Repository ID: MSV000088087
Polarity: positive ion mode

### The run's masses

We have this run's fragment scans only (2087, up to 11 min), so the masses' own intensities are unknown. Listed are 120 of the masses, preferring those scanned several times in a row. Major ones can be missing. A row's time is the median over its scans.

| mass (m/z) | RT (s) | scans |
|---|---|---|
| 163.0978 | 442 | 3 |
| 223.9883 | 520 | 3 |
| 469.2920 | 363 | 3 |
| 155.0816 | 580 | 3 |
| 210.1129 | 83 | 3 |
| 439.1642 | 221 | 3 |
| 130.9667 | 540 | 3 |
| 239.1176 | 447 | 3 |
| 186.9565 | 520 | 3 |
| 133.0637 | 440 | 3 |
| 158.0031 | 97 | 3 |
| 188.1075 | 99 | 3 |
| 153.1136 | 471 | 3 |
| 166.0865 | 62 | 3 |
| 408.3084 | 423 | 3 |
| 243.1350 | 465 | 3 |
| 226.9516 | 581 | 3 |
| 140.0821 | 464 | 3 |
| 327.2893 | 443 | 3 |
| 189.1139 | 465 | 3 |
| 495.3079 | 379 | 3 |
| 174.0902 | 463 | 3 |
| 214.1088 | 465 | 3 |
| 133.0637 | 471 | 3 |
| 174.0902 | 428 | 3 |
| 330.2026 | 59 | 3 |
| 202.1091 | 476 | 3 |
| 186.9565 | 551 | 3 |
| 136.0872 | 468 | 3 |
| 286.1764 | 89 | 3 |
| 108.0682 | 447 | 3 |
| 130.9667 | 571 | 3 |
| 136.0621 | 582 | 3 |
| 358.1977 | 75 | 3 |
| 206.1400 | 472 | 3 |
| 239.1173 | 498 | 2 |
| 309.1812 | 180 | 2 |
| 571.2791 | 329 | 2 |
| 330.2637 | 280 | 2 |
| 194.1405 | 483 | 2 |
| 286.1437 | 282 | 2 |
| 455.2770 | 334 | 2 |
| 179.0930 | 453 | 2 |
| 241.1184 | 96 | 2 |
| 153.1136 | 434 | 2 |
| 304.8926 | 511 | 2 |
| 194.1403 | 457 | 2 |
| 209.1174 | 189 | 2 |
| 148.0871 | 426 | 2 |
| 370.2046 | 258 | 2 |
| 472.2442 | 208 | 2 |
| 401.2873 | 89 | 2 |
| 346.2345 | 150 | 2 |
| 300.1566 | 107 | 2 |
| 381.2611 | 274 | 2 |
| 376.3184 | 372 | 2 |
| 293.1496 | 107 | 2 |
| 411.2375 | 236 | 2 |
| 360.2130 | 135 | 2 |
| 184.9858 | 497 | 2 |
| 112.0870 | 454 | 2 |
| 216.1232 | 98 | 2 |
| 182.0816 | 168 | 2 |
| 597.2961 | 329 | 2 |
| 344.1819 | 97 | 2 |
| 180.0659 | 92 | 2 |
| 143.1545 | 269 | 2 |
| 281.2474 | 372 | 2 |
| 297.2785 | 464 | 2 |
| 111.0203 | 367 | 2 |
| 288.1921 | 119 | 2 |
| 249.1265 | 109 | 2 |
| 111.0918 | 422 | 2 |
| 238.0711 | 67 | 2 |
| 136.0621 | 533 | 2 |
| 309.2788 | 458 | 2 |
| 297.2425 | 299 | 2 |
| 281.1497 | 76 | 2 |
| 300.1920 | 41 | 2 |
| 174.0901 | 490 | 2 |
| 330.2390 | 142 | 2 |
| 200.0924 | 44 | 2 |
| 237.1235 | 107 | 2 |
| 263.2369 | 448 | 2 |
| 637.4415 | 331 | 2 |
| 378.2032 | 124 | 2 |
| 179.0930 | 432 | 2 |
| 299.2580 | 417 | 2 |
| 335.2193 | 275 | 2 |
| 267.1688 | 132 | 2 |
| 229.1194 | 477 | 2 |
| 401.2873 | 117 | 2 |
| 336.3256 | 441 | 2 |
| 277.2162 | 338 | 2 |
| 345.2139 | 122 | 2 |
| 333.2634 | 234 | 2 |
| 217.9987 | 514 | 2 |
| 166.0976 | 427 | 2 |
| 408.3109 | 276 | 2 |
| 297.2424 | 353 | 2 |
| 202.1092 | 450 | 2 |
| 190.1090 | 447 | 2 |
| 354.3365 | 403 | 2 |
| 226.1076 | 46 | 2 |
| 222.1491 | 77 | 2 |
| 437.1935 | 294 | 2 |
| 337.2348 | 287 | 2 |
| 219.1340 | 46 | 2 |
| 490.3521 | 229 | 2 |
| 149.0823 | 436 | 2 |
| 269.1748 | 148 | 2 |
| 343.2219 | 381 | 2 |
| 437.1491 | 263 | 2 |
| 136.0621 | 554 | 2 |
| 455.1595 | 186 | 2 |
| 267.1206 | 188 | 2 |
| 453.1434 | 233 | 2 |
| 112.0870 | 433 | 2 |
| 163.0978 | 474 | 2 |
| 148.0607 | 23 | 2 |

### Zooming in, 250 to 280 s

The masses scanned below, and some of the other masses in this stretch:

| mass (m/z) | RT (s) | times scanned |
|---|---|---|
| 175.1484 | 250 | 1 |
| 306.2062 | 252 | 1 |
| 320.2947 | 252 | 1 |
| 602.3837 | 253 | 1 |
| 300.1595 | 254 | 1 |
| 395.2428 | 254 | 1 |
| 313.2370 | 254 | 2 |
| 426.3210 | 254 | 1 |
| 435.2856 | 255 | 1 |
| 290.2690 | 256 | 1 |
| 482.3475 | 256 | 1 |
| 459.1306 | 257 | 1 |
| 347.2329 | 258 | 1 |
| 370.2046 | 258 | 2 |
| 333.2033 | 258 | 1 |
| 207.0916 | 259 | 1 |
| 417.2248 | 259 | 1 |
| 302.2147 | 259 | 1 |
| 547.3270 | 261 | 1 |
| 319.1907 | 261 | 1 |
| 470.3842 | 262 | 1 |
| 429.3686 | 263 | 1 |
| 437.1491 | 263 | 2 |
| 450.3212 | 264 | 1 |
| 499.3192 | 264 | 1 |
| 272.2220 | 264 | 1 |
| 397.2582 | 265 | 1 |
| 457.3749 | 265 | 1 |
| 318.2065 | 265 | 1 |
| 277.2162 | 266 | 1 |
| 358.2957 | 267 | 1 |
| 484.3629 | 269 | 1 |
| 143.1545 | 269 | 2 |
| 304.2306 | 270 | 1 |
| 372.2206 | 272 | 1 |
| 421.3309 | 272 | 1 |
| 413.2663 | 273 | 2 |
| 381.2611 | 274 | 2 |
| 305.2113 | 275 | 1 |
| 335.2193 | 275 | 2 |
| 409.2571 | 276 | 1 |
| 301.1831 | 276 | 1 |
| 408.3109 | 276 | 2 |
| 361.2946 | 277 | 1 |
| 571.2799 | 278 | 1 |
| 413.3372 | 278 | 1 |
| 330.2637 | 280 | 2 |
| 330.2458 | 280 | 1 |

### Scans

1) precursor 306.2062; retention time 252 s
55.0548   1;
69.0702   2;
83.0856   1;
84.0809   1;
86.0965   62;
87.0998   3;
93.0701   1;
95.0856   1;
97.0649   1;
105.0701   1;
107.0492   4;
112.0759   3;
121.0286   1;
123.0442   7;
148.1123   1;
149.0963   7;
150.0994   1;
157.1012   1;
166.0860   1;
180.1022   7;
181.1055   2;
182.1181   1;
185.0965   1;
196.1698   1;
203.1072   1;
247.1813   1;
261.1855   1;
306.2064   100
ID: Ion C18H28NO3+, likely [M+H]+ of C18H27NO3; structure open. Estimated probability 0.95. Class: Piperidines.
Fragment ions: m/z 86.0965 C5H12N+ | m/z 107.0492 C7H7O+ | m/z 112.0759 C6H10NO+ | m/z 123.0442 C7H7O2+ | m/z 149.0963 C10H13O+ | m/z 180.1022 C10H14NO2+ | m/z 306.2064 C18H28NO3+ precursor
Candidates for C18H27NO3 [M+H]+, with the chance of each: 23% O=C(CCCCCCc1ccc(O)c(O)c1)N1CCCCC1 (in silico) | 77% not listed

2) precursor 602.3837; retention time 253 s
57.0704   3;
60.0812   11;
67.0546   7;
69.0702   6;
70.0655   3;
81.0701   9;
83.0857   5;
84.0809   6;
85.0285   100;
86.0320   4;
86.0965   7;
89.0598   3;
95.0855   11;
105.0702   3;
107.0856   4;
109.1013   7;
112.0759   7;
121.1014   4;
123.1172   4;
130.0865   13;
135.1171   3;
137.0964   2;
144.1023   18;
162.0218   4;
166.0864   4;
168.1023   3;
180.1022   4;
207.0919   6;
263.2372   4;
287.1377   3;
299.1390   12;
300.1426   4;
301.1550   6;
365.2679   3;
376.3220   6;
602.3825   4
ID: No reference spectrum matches. Formula: undetermined. Fragments with one fitting formula: 144.1023 C7H14NO2+, 130.0865 C6H12NO2+, 112.0759 C6H10NO+, 109.1013 C8H13+, 95.0855 C7H11+, 86.0965 C5H12N+, 85.0285 C4H5O2+, 84.0809 C5H10N+, 81.0701 C6H9+, 69.0702 C5H9+, 67.0546 C5H7+, 60.0812 C3H10N+.

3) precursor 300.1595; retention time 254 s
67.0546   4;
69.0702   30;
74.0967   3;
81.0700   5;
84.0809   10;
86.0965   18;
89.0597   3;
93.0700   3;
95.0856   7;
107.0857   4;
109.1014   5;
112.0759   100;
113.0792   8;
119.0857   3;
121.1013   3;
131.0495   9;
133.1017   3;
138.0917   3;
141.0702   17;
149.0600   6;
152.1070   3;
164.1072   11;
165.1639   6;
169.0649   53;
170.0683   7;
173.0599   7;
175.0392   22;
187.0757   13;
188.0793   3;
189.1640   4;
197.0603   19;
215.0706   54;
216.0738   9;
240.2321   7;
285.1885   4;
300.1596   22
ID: Ion C18H22NO3+, likely [M+H]+ of C18H21NO3; structure open. Estimated probability 0.97.
Fragment ions: m/z 67.0546 C5H7+ | m/z 69.0702 C5H9+ | m/z 81.0700 C6H9+ | m/z 84.0809 C5H10N+ | m/z 86.0965 C5H12N+ | m/z 95.0856 C7H11+ | m/z 109.1014 C8H13+ | m/z 112.0759 C6H10NO+ | m/z 131.0495 C9H7O+ | m/z 141.0702 C11H9+ | m/z 149.0600 C9H9O2+ | m/z 164.1072 C10H14NO+ | m/z 169.0649 C12H9O+ | m/z 173.0599 C11H9O2+ | m/z 175.0392 C10H7O3+ | m/z 187.0757 C12H11O2+ | m/z 197.0603 C13H9O2+ | m/z 215.0706 C13H11O3+ | m/z 300.1596 C18H22NO3+ precursor
Candidates for C18H21NO3 [M+H]+, with the chance of each: 45% O=C(C=CC=CC=Cc1ccc(O)c(O)c1)N1CCCCC1 | 9% O=C(CC=CC=Cc1ccc2c(c1)OCO2)N1CCCCC1 | 46% not listed

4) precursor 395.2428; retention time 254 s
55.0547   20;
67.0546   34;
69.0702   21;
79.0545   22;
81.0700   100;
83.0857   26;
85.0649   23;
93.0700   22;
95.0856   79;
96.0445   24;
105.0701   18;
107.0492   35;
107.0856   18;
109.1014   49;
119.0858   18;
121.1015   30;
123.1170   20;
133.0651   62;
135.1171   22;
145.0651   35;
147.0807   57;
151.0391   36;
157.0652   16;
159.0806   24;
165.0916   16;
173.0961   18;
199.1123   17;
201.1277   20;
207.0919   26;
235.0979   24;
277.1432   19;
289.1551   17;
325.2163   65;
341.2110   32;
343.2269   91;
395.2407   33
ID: Ion C22H35O6+, likely [M+H]+ of C22H34O6; structure open. Estimated probability 0.78.
Fragment ions: m/z 55.0547 C4H7+ | m/z 67.0546 C5H7+ | m/z 69.0702 C5H9+ | m/z 79.0545 C6H7+ | m/z 81.0700 C6H9+ | m/z 83.0857 C6H11+ | m/z 85.0649 C5H9O+ | m/z 93.0700 C7H9+ | m/z 95.0856 C7H11+ | m/z 105.0701 C8H9+ | m/z 107.0492 C7H7O+ | m/z 107.0856 C8H11+ | m/z 109.1014 C8H13+ | m/z 119.0858 C9H11+ | m/z 121.1015 C9H13+ | m/z 123.1170 C9H15+ | m/z 133.0651 C9H9O+ | m/z 135.1171 C10H15+ | m/z 145.0651 C10H9O+ | m/z 147.0807 C10H11O+ | m/z 151.0391 C8H7O3+ | m/z 157.0652 C11H9O+ | m/z 159.0806 C11H11O+ | m/z 165.0916 C10H13O2+ | m/z 173.0961 C12H13O+ | m/z 199.1123 C14H15O+ | m/z 201.1277 C14H17O+ | m/z 277.1432 C16H21O4+ | m/z 341.2110 C22H29O3+ | m/z 395.2407 C22H35O6+ precursor

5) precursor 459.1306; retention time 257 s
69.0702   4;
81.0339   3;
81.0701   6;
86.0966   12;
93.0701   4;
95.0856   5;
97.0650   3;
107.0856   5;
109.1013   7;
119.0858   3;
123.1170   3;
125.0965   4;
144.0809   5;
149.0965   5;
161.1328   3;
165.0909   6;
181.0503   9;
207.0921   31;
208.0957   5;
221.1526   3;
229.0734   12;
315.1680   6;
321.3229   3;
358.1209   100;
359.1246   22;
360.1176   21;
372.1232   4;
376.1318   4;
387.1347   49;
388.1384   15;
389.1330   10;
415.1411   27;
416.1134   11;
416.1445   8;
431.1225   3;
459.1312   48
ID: C22H21ClN6O2, seen as [M+Na]+; assigned to Losartan carboxylic acid, CCCCc1nc(Cl)c(C(=O)O)n1Cc1ccc(-c2ccccc2-c2nn[nH]n2)cc1. Estimated probability 0.98.
Fragment ions: m/z 81.0701 C6H9+ | m/z 86.0966 C5H12N+ | m/z 93.0701 C7H9+ | m/z 95.0856 C7H11+ | m/z 107.0856 C8H11+ | m/z 109.1013 C8H13+ | m/z 125.0965 C8H13O+ | m/z 144.0809 C10H10N+ | m/z 149.0965 C10H13O+ | m/z 415.1411 C21H21ClN6Na+ | m/z 459.1312 C22H21ClN6NaO2+ precursor
Candidates for C22H21ClN6O2 [M+Na]+, with the chance of each: 98% Losartan carboxylic acid, CCCCc1nc(Cl)c(C(=O)O)n1Cc1ccc(-c2ccccc2-c2nn[nH]n2)cc1 | 2% not listed

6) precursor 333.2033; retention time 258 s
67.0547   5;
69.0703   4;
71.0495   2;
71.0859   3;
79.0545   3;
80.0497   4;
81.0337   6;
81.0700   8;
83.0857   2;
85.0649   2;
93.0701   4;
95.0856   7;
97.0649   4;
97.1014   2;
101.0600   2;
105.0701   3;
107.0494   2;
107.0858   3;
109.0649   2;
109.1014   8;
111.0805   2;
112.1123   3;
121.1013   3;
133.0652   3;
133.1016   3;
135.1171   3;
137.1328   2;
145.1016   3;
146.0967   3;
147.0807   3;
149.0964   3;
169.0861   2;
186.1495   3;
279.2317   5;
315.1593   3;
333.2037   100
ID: Ion formula C18H30NaO4+; adduct and structure open. Another ion of the same compound would help confirm this. Estimated probability 0.98.
Fragment ions: m/z 67.0547 C5H7+ | m/z 69.0703 C5H9+ | m/z 71.0495 C4H7O+ | m/z 71.0859 C5H11+ | m/z 79.0545 C6H7+ | m/z 81.0337 C5H5O+ | m/z 81.0700 C6H9+ | m/z 83.0857 C6H11+ | m/z 85.0649 C5H9O+ | m/z 93.0701 C7H9+ | m/z 95.0856 C7H11+ | m/z 97.0649 C6H9O+ | m/z 97.1014 C7H13+ | m/z 101.0600 C5H9O2+ | m/z 105.0701 C8H9+ | m/z 107.0494 C7H7O+ | m/z 107.0858 C8H11+ | m/z 109.0649 C7H9O+ | m/z 109.1014 C8H13+ | m/z 111.0805 C7H11O+ | m/z 121.1013 C9H13+ | m/z 133.0652 C9H9O+ | m/z 133.1016 C10H13+ | m/z 135.1171 C10H15+ | m/z 137.1328 C10H17+ | m/z 145.1016 C11H13+ | m/z 147.0807 C10H11O+ | m/z 149.0964 C10H13O+ | m/z 169.0861 C9H13O3+ | m/z 333.2037 C18H30NaO4+ precursor

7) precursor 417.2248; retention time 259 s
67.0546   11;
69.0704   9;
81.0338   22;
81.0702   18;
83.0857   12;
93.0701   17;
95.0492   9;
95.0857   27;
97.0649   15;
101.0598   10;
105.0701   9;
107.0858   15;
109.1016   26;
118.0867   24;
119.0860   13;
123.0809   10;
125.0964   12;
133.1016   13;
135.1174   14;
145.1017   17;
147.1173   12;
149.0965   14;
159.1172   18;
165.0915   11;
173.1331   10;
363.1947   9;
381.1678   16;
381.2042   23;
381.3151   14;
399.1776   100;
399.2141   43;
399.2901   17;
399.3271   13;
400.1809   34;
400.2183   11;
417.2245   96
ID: Elutes with scan 4, and together they fit one molecule, C22H34O6, as [M+H]+ there and [M+Na]+ here. So this ion is probably C22H34NaO6+.
Fragment ions: m/z 67.0546 C5H7+ | m/z 69.0704 C5H9+ | m/z 81.0338 C5H5O+ | m/z 81.0702 C6H9+ | m/z 83.0857 C6H11+ | m/z 93.0701 C7H9+ | m/z 95.0492 C6H7O+ | m/z 95.0857 C7H11+ | m/z 97.0649 C6H9O+ | m/z 101.0598 C5H9O2+ | m/z 105.0701 C8H9+ | m/z 107.0858 C8H11+ | m/z 109.1016 C8H13+ | m/z 119.0860 C9H11+ | m/z 123.0809 C8H11O+ | m/z 125.0964 C8H13O+ | m/z 133.1016 C10H13+ | m/z 135.1174 C10H15+ | m/z 145.1017 C11H13+ | m/z 147.1173 C11H15+ | m/z 149.0965 C10H13O+ | m/z 159.1172 C12H15+ | m/z 165.0915 C10H13O2+ | m/z 173.1331 C13H17+ | m/z 399.2141 C22H32NaO5+ | m/z 417.2245 C22H34NaO6+ precursor

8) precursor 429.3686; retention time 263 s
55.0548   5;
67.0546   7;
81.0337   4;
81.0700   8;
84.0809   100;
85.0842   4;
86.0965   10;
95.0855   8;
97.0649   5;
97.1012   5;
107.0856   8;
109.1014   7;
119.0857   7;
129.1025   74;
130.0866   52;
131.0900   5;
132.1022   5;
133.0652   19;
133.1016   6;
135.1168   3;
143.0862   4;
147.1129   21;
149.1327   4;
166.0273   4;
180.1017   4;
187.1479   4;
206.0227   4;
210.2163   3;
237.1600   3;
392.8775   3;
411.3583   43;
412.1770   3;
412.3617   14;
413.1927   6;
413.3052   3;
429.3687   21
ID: Ion C24H49N2O4+, likely [M+H]+ of C24H48N2O4; structure open. Estimated probability 0.94. Class: Carboxylic acids and derivatives.
Fragment ions: m/z 55.0548 C4H7+ | m/z 67.0546 C5H7+ | m/z 81.0337 C5H5O+ | m/z 81.0700 C6H9+ | m/z 84.0809 C5H10N+ | m/z 86.0965 C5H12N+ | m/z 95.0855 C7H11+ | m/z 97.0649 C6H9O+ | m/z 97.1012 C7H13+ | m/z 107.0856 C8H11+ | m/z 109.1014 C8H13+ | m/z 119.0857 C9H11+ | m/z 129.1025 C6H13N2O+ | m/z 130.0866 C6H12NO2+ | m/z 132.1022 C6H14NO2+ | m/z 133.0652 C9H9O+ | m/z 133.1016 C10H13+ | m/z 147.1129 C6H15N2O2+ | m/z 411.3583 C24H47N2O3+ | m/z 429.3687 C24H49N2O4+ precursor
Candidates for C24H48N2O4 [M+H]+, with the chance of each: 45% 6-amino-2-(12-hydroxyoctadecanoylamino)hexanoic acid, CCCCCCC(O)CCCCCCCCCCC(=O)NC(CCCCN)C(=O)O | 6% CCCCCCCCCCCCCCCC(O)CC(=O)NC(CCCCN)C(=O)O (in silico) | 49% not listed

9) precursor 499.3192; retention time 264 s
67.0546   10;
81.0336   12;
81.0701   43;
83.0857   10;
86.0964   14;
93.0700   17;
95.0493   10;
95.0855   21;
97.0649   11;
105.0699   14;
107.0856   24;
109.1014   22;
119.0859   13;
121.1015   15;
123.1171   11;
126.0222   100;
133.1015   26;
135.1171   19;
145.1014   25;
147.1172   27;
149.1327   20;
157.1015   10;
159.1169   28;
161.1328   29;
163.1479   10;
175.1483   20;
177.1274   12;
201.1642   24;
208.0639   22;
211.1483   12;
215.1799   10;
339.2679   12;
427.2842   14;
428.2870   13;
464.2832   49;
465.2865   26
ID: Ion C26H47N2O5S+, likely [M+NH4]+ of C26H43NO5S; structure open. Estimated probability 0.70. Class: Steroids and steroid derivatives.
Fragment ions: m/z 67.0546 C5H7+ | m/z 81.0336 C5H5O+ | m/z 81.0701 C6H9+ | m/z 83.0857 C6H11+ | m/z 86.0964 C5H12N+ | m/z 93.0700 C7H9+ | m/z 95.0493 C6H7O+ | m/z 95.0855 C7H11+ | m/z 97.0649 C6H9O+ | m/z 105.0699 C8H9+ | m/z 107.0856 C8H11+ | m/z 109.1014 C8H13+ | m/z 119.0859 C9H11+ | m/z 121.1015 C9H13+ | m/z 123.1171 C9H15+ | m/z 126.0222 C2H8NO3S+ | m/z 133.1015 C10H13+ | m/z 135.1171 C10H15+ | m/z 145.1014 C11H13+ | m/z 147.1172 C11H15+ | m/z 149.1327 C11H17+ | m/z 157.1015 C12H13+ | m/z 159.1169 C12H15+ | m/z 161.1328 C12H17+ | m/z 163.1479 C12H19+ | m/z 175.1483 C13H19+ | m/z 177.1274 C12H17O+ | m/z 201.1642 C15H21+ | m/z 208.0639 C7H14NO4S+ | m/z 211.1483 C16H19+ | m/z 215.1799 C16H23+ | m/z 339.2679 C24H35O+ | m/z 428.2870 C26H40N2OS+• | m/z 464.2832 C26H42NO4S+

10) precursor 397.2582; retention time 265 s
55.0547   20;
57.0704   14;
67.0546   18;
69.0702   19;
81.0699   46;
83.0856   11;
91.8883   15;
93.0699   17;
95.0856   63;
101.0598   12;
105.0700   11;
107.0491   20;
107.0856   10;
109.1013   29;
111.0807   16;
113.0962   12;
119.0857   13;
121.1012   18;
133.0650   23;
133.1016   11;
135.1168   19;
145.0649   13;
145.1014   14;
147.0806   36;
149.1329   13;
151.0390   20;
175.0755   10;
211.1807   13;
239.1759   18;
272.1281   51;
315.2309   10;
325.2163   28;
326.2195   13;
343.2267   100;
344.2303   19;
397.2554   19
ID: Ion C22H37O6+, likely [M+H]+ of C22H36O6; structure open. Estimated probability 0.96.
Fragment ions: m/z 55.0547 C4H7+ | m/z 57.0704 C4H9+ | m/z 67.0546 C5H7+ | m/z 69.0702 C5H9+ | m/z 81.0699 C6H9+ | m/z 83.0856 C6H11+ | m/z 93.0699 C7H9+ | m/z 95.0856 C7H11+ | m/z 101.0598 C5H9O2+ | m/z 105.0700 C8H9+ | m/z 107.0491 C7H7O+ | m/z 107.0856 C8H11+ | m/z 109.1013 C8H13+ | m/z 111.0807 C7H11O+ | m/z 113.0962 C7H13O+ | m/z 119.0857 C9H11+ | m/z 121.1012 C9H13+ | m/z 133.0650 C9H9O+ | m/z 133.1016 C10H13+ | m/z 135.1168 C10H15+ | m/z 145.0649 C10H9O+ | m/z 145.1014 C11H13+ | m/z 147.0806 C10H11O+ | m/z 149.1329 C11H17+ | m/z 151.0390 C8H7O3+ | m/z 175.0755 C11H11O2+ | m/z 325.2163 C22H29O2+ | m/z 343.2267 C22H31O3+ | m/z 397.2554 C22H37O6+ precursor

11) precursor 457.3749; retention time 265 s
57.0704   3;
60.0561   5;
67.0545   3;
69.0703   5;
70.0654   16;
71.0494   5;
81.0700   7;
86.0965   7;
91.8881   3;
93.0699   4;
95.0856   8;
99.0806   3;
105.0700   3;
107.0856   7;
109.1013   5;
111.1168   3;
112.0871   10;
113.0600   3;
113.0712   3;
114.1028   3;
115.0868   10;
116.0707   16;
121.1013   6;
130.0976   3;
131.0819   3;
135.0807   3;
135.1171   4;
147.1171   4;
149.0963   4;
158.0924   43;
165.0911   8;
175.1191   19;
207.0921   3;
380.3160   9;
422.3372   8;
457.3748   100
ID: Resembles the [M+H]+ spectrum of a known compound (CC(CCC(=O)NC(CCCN=C(N)N)C(=O)O)C1CCC2C3CCC4CC(O)CCC4(C)C3CCC12C, m/z 533.4061); the precursor differs by -C6H4. (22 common, 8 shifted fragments) Likely C24H48N4O4, observed as [M+H]+. The link is tentative.
Fragment ions: m/z 57.0704 C4H9+ | m/z 69.0703 C5H9+ | m/z 70.0654 C4H8N+ | m/z 81.0700 C6H9+ | m/z 93.0699 C7H9+ | m/z 95.0856 C7H11+ | m/z 105.0700 C8H9+ | m/z 107.0856 C8H11+ | m/z 109.1013 C8H13+ | m/z 111.1168 C8H15+ | m/z 112.0871 C5H10N3+ | m/z 113.0712 C5H9N2O+ | m/z 114.1028 C5H12N3+ | m/z 115.0868 C5H11N2O+ | m/z 116.0707 C5H10NO2+ | m/z 121.1013 C9H13+ | m/z 130.0976 C5H12N3O+ | m/z 131.0819 C5H11N2O2+ | m/z 135.1171 C10H15+ | m/z 147.1171 C11H15+ | m/z 158.0924 C6H12N3O2+ | m/z 175.1191 C6H15N4O2+ | m/z 380.3160 C23H42NO3+ | m/z 422.3372 C24H44N3O3+ | m/z 457.3748 C24H49N4O4+ precursor

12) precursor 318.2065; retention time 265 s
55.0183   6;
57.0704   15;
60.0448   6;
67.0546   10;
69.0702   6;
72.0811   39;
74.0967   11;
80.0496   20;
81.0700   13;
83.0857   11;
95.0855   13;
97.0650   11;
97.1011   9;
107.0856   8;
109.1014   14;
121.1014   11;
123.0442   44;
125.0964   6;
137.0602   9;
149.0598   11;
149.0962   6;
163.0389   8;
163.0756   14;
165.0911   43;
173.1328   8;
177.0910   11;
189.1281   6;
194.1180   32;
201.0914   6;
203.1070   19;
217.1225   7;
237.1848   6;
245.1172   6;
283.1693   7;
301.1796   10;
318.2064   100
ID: Ion formula C19H28NO3+; adduct and structure open. Estimated probability 0.99.
Fragment ions: m/z 55.0183 C3H3O+ | m/z 57.0704 C4H9+ | m/z 60.0448 C2H6NO+ | m/z 67.0546 C5H7+ | m/z 69.0702 C5H9+ | m/z 72.0811 C4H10N+ | m/z 74.0967 C4H12N+ | m/z 80.0496 C5H6N+ | m/z 81.0700 C6H9+ | m/z 83.0857 C6H11+ | m/z 95.0855 C7H11+ | m/z 97.0650 C6H9O+ | m/z 97.1011 C7H13+ | m/z 107.0856 C8H11+ | m/z 109.1014 C8H13+ | m/z 121.1014 C9H13+ | m/z 123.0442 C7H7O2+ | m/z 125.0964 C8H13O+ | m/z 137.0602 C8H9O2+ | m/z 149.0598 C9H9O2+ | m/z 149.0962 C10H13O+ | m/z 163.0389 C9H7O3+ | m/z 163.0756 C10H11O2+ | m/z 165.0911 C10H13O2+ | m/z 173.1328 C13H17+ | m/z 177.0910 C11H13O2+ | m/z 189.1281 C13H17O+ | m/z 194.1180 C11H16NO2+ | m/z 201.0914 C13H13O2+ | m/z 203.1070 C13H15O2+ | m/z 217.1225 C14H17O2+ | m/z 237.1848 C15H25O2+ | m/z 245.1172 C15H17O3+ | m/z 283.1693 C19H23O2+ | m/z 301.1796 C19H25O3+ | m/z 318.2064 C19H28NO3+ precursor

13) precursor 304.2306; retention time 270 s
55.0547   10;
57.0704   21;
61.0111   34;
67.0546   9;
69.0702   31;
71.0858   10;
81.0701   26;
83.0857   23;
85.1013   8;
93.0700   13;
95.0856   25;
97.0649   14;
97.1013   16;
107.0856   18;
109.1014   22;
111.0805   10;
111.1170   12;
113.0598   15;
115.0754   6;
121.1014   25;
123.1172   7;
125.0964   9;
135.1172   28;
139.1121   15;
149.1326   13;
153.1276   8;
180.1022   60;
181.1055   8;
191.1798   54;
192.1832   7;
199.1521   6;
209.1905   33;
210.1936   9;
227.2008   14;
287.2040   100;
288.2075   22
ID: Ion formula C16H34NO2S+; adduct and structure open. Estimated probability 0.92.
Fragment ions: m/z 55.0547 C4H7+ | m/z 57.0704 C4H9+ | m/z 61.0111 C2H5S+ | m/z 67.0546 C5H7+ | m/z 69.0702 C5H9+ | m/z 71.0858 C5H11+ | m/z 81.0701 C6H9+ | m/z 83.0857 C6H11+ | m/z 85.1013 C6H13+ | m/z 93.0700 C7H9+ | m/z 95.0856 C7H11+ | m/z 97.0649 C6H9O+ | m/z 97.1013 C7H13+ | m/z 107.0856 C8H11+ | m/z 109.1014 C8H13+ | m/z 111.0805 C7H11O+ | m/z 111.1170 C8H15+ | m/z 113.0598 C6H9O2+ | m/z 115.0754 C6H11O2+ | m/z 121.1014 C9H13+ | m/z 123.1172 C9H15+ | m/z 125.0964 C8H13O+ | m/z 135.1172 C10H15+ | m/z 139.1121 C9H15O+ | m/z 149.1326 C11H17+ | m/z 153.1276 C10H17O+ | m/z 191.1798 C14H23+ | m/z 199.1521 C12H23S+ | m/z 209.1905 C14H25O+ | m/z 227.2008 C14H27O2+ | m/z 287.2040 C16H31O2S+

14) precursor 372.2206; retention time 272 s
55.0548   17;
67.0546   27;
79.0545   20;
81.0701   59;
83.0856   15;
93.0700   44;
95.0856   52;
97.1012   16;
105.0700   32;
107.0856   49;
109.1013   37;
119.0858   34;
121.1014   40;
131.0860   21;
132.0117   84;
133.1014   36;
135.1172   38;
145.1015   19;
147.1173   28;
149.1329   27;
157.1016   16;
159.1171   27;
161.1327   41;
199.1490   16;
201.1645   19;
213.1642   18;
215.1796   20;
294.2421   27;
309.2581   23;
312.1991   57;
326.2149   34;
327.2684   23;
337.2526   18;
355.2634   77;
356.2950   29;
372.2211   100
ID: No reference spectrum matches. Formula: undetermined. Losses from the precursor: CH2O2 to 326.2149, C2H4O2 to 312.1991. Fragments with one fitting formula: 161.1327 C12H17+, 159.1171 C12H15+, 157.1016 C12H13+, 149.1329 C11H17+, 147.1173 C11H15+, 145.1015 C11H13+, 135.1172 C10H15+, 133.1014 C10H13+, 131.0860 C10H11+, 121.1014 C9H13+, 119.0858 C9H11+, 109.1013 C8H13+, 107.0856 C8H11+, 105.0700 C8H9+, 97.1012 C7H13+, 95.0856 C7H11+, 93.0700 C7H9+, 83.0856 C6H11+, 81.0701 C6H9+, 79.0545 C6H7+, 67.0546 C5H7+, 55.0548 C4H7+.

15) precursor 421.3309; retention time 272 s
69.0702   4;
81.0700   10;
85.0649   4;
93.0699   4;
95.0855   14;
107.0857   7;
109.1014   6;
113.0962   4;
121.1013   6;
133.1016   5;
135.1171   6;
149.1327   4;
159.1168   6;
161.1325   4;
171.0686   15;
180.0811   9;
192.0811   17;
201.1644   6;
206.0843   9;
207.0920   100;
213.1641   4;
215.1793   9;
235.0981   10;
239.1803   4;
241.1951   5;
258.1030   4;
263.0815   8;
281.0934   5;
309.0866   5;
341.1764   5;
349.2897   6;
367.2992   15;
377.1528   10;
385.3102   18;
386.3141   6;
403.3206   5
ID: Best ion formula, uncertain: C26H45O4+. The call may need more than this one scan. Much of the strong signal is not assigned to this ion.

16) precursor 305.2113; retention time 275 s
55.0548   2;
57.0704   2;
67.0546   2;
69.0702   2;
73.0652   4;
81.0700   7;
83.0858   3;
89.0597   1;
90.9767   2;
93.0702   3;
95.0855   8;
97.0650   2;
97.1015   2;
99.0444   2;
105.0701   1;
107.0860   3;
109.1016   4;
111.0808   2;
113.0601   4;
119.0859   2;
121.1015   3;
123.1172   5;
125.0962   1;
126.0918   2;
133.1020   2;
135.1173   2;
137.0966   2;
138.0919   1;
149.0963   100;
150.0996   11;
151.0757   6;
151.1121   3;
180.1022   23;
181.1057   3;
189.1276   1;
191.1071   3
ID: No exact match. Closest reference: 5'-Carboxy-alpha-chromanol, Cc1c(C)c2c(c(C)c1O)CCC(C)(CCCC(C)C(=O)O)O2 ([M+H]+ 321.2060), shifted by -15.9949 (-O). (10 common, 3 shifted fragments) Ion C19H29O3+, neutral C19H28O3. The link is tentative.
Fragment ions: m/z 55.0548 C4H7+ | m/z 57.0704 C4H9+ | m/z 67.0546 C5H7+ | m/z 69.0702 C5H9+ | m/z 81.0700 C6H9+ | m/z 83.0858 C6H11+ | m/z 93.0702 C7H9+ | m/z 95.0855 C7H11+ | m/z 105.0701 C8H9+ | m/z 107.0860 C8H11+ | m/z 109.1016 C8H13+ | m/z 119.0859 C9H11+ | m/z 121.1015 C9H13+ | m/z 123.1172 C9H15+ | m/z 133.1020 C10H13+ | m/z 135.1173 C10H15+ | m/z 137.0966 C9H13O+ | m/z 149.0963 C10H13O+ | m/z 151.1121 C10H15O+

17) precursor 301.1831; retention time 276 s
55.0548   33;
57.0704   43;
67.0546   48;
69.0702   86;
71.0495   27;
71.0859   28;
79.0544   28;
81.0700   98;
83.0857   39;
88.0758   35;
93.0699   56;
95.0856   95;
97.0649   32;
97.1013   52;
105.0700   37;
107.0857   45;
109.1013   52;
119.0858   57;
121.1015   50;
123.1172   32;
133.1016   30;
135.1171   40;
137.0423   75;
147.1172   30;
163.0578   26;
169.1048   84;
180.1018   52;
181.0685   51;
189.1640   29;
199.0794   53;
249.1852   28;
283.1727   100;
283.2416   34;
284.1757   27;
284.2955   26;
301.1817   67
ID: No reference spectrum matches. Formula: undetermined. Losses from the precursor: H2O to 283.1727. Fragments with one fitting formula: 135.1171 C10H15+, 123.1172 C9H15+, 121.1015 C9H13+, 109.1013 C8H13+, 107.0857 C8H11+, 97.1013 C7H13+, 97.0649 C6H9O+, 95.0856 C7H11+, 93.0699 C7H9+, 88.0758 C4H10NO+, 83.0857 C6H11+, 81.0700 C6H9+, 79.0544 C6H7+, 71.0859 C5H11+, 71.0495 C4H7O+, 69.0702 C5H9+, 67.0546 C5H7+, 57.0704 C4H9+, 55.0548 C4H7+.

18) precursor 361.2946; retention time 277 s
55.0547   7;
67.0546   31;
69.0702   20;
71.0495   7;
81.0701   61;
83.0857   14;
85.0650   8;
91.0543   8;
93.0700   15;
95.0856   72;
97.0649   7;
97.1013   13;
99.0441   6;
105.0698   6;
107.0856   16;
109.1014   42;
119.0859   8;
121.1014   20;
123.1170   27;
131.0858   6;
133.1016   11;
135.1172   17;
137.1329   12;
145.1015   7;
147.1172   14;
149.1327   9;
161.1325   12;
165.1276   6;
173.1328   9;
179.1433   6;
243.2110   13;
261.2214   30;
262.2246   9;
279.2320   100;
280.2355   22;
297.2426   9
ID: Ion C20H41O5+, likely [M+H]+ of C20H40O5; structure open. Estimated probability 0.98. Class: Fatty Acyls.
Fragment ions: m/z 55.0547 C4H7+ | m/z 67.0546 C5H7+ | m/z 69.0702 C5H9+ | m/z 71.0495 C4H7O+ | m/z 81.0701 C6H9+ | m/z 83.0857 C6H11+ | m/z 85.0650 C5H9O+ | m/z 91.0543 C7H7+ | m/z 93.0700 C7H9+ | m/z 95.0856 C7H11+ | m/z 97.0649 C6H9O+ | m/z 97.1013 C7H13+ | m/z 99.0441 C5H7O2+ | m/z 105.0698 C8H9+ | m/z 107.0856 C8H11+ | m/z 109.1014 C8H13+ | m/z 119.0859 C9H11+ | m/z 121.1014 C9H13+ | m/z 123.1170 C9H15+ | m/z 131.0858 C10H11+ | m/z 133.1016 C10H13+ | m/z 135.1172 C10H15+ | m/z 137.1329 C10H17+ | m/z 145.1015 C11H13+ | m/z 147.1172 C11H15+ | m/z 149.1327 C11H17+ | m/z 161.1325 C12H17+ | m/z 165.1276 C11H17O+ | m/z 173.1328 C13H17+ | m/z 179.1433 C12H19O+ | m/z 243.2110 C18H27+ | m/z 261.2214 C18H29O+ | m/z 279.2320 C18H31O2+ | m/z 297.2426 C18H33O3+

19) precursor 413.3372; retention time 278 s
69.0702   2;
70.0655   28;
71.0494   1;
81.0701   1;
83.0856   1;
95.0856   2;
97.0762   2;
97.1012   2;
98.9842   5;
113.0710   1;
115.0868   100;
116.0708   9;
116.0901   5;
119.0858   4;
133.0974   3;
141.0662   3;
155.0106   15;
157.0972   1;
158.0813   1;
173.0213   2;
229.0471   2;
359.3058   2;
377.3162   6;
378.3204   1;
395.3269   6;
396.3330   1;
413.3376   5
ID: Level 3: related to FA 16:1 amide of ornithine, with +C2H4O (+44.0262 Da). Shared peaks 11, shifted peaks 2. That gives C23H44N2O4 ([M+H]+). Treat the relationship as a lead only.
Fragment ions: m/z 69.0702 C5H9+ | m/z 70.0655 C4H8N+ | m/z 71.0494 C4H7O+ | m/z 81.0701 C6H9+ | m/z 83.0856 C6H11+ | m/z 95.0856 C7H11+ | m/z 97.0762 C5H9N2+ | m/z 97.1012 C7H13+ | m/z 115.0868 C5H11N2O+ | m/z 116.0708 C5H10NO2+ | m/z 119.0858 C9H11+ | m/z 133.0974 C5H13N2O2+ | m/z 157.0972 C7H13N2O2+ | m/z 377.3162 C23H41N2O2+ | m/z 395.3269 C23H43N2O3+ | m/z 413.3376 C23H45N2O4+ precursor

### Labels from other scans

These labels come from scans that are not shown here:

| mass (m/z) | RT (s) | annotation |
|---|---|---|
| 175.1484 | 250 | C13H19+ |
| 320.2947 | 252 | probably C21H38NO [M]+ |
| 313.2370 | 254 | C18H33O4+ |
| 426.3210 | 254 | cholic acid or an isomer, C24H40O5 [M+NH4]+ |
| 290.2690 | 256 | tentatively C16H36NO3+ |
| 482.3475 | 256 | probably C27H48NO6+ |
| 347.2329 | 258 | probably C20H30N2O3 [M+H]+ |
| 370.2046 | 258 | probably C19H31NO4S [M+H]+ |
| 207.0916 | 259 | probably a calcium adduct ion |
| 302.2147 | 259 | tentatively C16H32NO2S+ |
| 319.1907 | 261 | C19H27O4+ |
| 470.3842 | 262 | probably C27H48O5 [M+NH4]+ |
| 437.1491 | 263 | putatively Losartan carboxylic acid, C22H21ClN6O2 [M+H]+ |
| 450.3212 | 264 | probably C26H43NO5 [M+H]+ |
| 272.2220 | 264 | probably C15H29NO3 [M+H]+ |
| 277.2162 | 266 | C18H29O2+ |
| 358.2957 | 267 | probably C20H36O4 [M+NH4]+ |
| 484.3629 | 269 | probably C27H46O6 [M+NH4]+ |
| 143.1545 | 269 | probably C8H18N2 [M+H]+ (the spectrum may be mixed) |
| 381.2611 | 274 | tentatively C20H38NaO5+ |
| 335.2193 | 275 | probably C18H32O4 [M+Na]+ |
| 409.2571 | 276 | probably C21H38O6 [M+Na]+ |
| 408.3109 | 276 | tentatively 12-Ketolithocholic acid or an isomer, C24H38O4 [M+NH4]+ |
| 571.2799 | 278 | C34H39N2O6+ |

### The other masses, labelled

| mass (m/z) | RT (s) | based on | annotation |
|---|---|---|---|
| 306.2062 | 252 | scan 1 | probably C18H27NO3 [M+H]+ |
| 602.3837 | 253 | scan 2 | no label |
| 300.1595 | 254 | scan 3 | probably C18H21NO3 [M+H]+ |
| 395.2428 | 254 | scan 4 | probably C22H34O6 [M+H]+ |
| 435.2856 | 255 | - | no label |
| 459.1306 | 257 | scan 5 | Losartan carboxylic acid, C22H21ClN6O2 [M+Na]+ |
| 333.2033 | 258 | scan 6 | probably C18H30NaO4+ |
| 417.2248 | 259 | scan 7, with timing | probably [M+Na]+ of the molecule that gives 395.2428 (C22H34O6) |
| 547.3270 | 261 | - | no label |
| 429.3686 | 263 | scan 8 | probably C24H48N2O4 [M+H]+ |
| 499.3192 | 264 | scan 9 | probably C26H43NO5S [M+NH4]+ |
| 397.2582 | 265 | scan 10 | probably C22H36O6 [M+H]+ |
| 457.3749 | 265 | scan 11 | probably C24H48N4O4 [M+H]+ |
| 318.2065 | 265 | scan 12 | C19H28NO3+ |
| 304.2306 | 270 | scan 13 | C16H34NO2S+ |
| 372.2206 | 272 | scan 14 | no label |
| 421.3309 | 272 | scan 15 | tentatively C26H45O4+ (the spectrum may be mixed) |
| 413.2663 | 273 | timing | probably [M+Na]+ of the molecule that gives 408.3109 (tentatively 12-Ketolithocholic acid or an isomer) |
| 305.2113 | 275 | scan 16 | probably C19H28O3 [M+H]+ |
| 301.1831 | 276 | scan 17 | no label |
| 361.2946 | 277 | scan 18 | probably C20H40O5 [M+H]+ |
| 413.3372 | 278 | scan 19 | probably C23H44N2O4 [M+H]+ |
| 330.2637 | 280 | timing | probably [M+NH4]+ of the molecule that gives 335.2193 (C18H32O4) |
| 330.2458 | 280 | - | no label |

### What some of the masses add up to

- At 254 s, 2 masses probably come from one molecule, C22H34O6: 395.2428 [M+H]+ and 417.2248 [M+Na]+.
- At 275 s, 2 masses probably come from one molecule, C18H32O4: 335.2193 [M+Na]+ and 330.2637 [M+NH4]+.
- At 276 s, 2 masses probably come from one molecule, tentatively 12-Ketolithocholic acid or an isomer (C24H38O4): 408.3109 [M+NH4]+ and 413.2663 [M+Na]+.